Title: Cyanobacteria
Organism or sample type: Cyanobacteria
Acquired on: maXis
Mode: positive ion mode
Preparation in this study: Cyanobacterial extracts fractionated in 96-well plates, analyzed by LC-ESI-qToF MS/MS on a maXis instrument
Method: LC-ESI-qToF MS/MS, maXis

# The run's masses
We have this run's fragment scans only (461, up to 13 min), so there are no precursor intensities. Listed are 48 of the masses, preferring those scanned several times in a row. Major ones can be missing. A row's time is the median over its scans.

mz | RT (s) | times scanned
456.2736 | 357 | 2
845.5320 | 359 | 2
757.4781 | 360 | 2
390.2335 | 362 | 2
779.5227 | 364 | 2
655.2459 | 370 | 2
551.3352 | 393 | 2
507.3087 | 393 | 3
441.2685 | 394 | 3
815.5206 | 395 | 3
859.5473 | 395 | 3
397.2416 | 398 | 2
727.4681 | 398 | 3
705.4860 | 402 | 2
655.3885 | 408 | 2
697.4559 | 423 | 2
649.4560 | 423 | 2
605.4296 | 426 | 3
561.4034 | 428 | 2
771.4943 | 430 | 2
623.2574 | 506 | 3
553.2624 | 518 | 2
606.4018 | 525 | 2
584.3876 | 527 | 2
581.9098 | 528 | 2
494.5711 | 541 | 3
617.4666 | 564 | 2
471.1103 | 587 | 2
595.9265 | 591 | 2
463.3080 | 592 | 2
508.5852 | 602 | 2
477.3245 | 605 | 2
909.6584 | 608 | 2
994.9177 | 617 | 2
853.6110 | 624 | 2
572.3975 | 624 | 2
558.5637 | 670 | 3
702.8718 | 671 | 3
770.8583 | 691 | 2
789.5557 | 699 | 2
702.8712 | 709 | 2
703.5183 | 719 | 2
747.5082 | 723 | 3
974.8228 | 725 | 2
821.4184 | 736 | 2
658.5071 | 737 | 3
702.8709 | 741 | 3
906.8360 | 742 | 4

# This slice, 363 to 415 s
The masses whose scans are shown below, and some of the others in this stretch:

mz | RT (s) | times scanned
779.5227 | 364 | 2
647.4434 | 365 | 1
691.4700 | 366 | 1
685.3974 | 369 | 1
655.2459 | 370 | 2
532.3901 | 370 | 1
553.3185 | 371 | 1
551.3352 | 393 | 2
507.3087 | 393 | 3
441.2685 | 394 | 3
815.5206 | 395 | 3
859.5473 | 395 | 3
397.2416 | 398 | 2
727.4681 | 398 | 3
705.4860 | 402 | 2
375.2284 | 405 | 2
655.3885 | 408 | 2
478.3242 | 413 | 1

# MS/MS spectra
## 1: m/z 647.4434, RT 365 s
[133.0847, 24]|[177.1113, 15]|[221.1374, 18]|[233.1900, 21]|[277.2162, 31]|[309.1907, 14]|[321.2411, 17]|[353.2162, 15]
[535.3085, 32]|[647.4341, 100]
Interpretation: [M+H]+ of C34H62O11; a weak lead is Oxtoxynol-10, CC(C)(C)CC(C)(C)c1ccc(OCCOCCOCCOCCOCCOCCOCCOCCOCCOCCO)cc1 or something close to it.
Ranked candidates for C34H62O11 [M+H]+:
  Oxtoxynol-10, CC(C)(C)CC(C)(C)c1ccc(OCCOCCOCCOCCOCCOCCOCCOCCOCCOCCO)cc1, p=0.19
  CCCCCC(C)(C)c1ccc(OCCOCCOCCOCCOCCOCCOCCOCCOCCOCCO)cc1, p=0.06
  CCCCCCCCc1ccc(OCCOCCOCCOCCOCCOCCOCCOCCOCCOCCO)cc1, p=0.03
  none of these, p=0.72
Peaks:
  133.0847 C6H13O3+
  177.1113 C8H17O4+
  221.1374 C10H21O5+
  233.1900 C16H25O+
  277.2162 C18H29O2+
  309.1907 C14H29O7+
  321.2411 C20H33O3+
  353.2162 C16H33O8+
  535.3085 C26H47O11+ (loss of C8H16)
  647.4341 precursor

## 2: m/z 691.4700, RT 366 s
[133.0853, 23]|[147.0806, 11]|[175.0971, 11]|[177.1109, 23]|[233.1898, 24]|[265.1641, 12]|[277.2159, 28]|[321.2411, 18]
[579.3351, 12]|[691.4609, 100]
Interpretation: [M+H]+ of C36H66O12; a weak lead is Octoxynol-11, CC(C)(C)CC(C)(C)c1ccc(OCCOCCOCCOCCOCCOCCOCCOCCOCCOCCOCCO)cc1 or something close to it.
Ranked candidates for C36H66O12 [M+H]+:
  Octoxynol-11, CC(C)(C)CC(C)(C)c1ccc(OCCOCCOCCOCCOCCOCCOCCOCCOCCOCCOCCO)cc1, p=0.17
  CCCCCCCCc1ccc(OCCOCCOCCOCCOCCOCCOCCOCCOCCOCCOCCO)cc1, p=0.11
  none of these, p=0.72
Peaks:
  133.0853 C6H13O3+
  147.0806 C10H11O+
  175.0971 C8H15O4+
  177.1109 C8H17O4+
  233.1898 C16H25O+
  265.1641 C12H25O6+
  277.2159 C18H29O2+
  321.2411 C20H33O3+
  579.3351 C28H51O12+ (loss of C8H16)
  691.4609 precursor

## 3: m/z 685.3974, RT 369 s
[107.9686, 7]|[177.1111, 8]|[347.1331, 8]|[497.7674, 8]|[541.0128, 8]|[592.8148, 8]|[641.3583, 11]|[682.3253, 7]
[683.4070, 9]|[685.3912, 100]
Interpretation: Elutes with scan 1, and the two masses fit one molecule, C34H62O11, as [M+H]+ there and [M+K]+ here. So this ion is probably C34H62KO11+.

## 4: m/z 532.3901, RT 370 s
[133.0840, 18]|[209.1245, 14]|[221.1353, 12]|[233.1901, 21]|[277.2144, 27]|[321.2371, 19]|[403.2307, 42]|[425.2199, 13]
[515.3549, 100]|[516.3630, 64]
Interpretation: [M+NH4]+ of C28H50O8; a weak lead is CC(C)(C)CC(C)(C)c1ccc(OCCOCCOCCOCCOCCOCCOCCO)cc1 or something close to it. Class: Benzene and substituted derivatives.
Ranked candidates for C28H50O8 [M+NH4]+:
  CC(C)(C)CC(C)(C)c1ccc(OCCOCCOCCOCCOCCOCCOCCO)cc1, p=0.42
  CCCCCC(C)(C)c1ccc(OCCOCCOCCOCCOCCOCCOCCO)cc1, p=0.04
  none of these, p=0.54
Peaks:
  233.1901 C16H25O+
  277.2144 C18H29O2+
  403.2307 C20H35O8+ (loss of C8H19N)
  515.3549 C28H51O8+ (loss of NH3)

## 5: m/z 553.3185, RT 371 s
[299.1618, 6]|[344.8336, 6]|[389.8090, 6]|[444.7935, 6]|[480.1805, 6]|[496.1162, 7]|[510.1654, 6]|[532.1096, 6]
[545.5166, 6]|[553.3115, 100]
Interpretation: Elutes with scan 4, and the two masses fit one molecule, C28H50O8, as [M+NH4]+ there and [M+K]+ here. So this ion is probably C28H50KO8+.

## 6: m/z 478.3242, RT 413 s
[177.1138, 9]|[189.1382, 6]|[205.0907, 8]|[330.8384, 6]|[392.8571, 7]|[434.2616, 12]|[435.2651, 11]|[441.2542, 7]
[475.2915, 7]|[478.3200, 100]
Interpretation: [M+H]+ of C33H39N3; best candidate, uncertain: CCN=C1C=CC(=C(c2ccc(N(CC)CC)cc2)c2ccc(N(CC)CC)cc2)c2ccccc21.

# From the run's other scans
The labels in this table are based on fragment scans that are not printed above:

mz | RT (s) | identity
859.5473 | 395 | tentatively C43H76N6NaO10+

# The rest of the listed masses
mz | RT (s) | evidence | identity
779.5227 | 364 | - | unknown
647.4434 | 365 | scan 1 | tentatively Oxtoxynol-10 or an isomer, C34H62O11 [M+H]+, usually a lab contaminant
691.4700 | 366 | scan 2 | tentatively Octoxynol-11 or an isomer, C36H66O12 [M+H]+, usually a lab contaminant
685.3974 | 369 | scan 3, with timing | probably [M+K]+ of the molecule that gives 647.4434 (tentatively Oxtoxynol-10 or an isomer), usually a lab contaminant
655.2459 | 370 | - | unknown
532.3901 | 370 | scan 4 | tentatively CC(C)(C)CC(C)(C)c1ccc(OCCOCCOCCOCCOCCOCCOCCO)cc1 or an isomer, C28H50O8 [M+NH4]+, usually a lab contaminant
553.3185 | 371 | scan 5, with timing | probably [M+K]+ of the molecule that gives 532.3901 (C28H50O8), usually a lab contaminant
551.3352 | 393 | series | probably a PEG-type polymer or detergent, one of a series with steps of C2H4O
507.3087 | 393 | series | probably a PEG-type polymer or detergent, one of a series with steps of C2H4O
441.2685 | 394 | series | probably a PEG-type polymer or detergent, one of a series with steps of C2H4O
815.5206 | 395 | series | probably a PEG-type polymer or detergent, one of a series with steps of C2H4O
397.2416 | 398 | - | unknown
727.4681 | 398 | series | probably a PEG-type polymer or detergent, one of a series with steps of C2H4O
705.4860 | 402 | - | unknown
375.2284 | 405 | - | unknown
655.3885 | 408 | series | probably a PEG-type polymer or detergent, one of a series with steps of C2H4O
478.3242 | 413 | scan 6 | tentatively CCN=C1C=CC(=C(c2ccc(N(CC)CC)cc2)c2ccc(N(CC)CC)cc2)c2ccccc21, C33H39N3 [M+H]+, usually a lab contaminant

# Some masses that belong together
- At 365 s, 2 masses probably come from one molecule, tentatively Oxtoxynol-10 or an isomer (C34H62O11), usually a lab contaminant: 647.4434 [M+H]+ and 685.3974 [M+K]+.
- At 370 s, 2 masses probably come from one molecule, tentatively CC(C)(C)CC(C)(C)c1ccc(OCCOCCOCCOCCOCCOCCOCCO)cc1 or an isomer (C28H50O8), usually a lab contaminant: 532.3901 [M+NH4]+ and 553.3185 [M+K]+.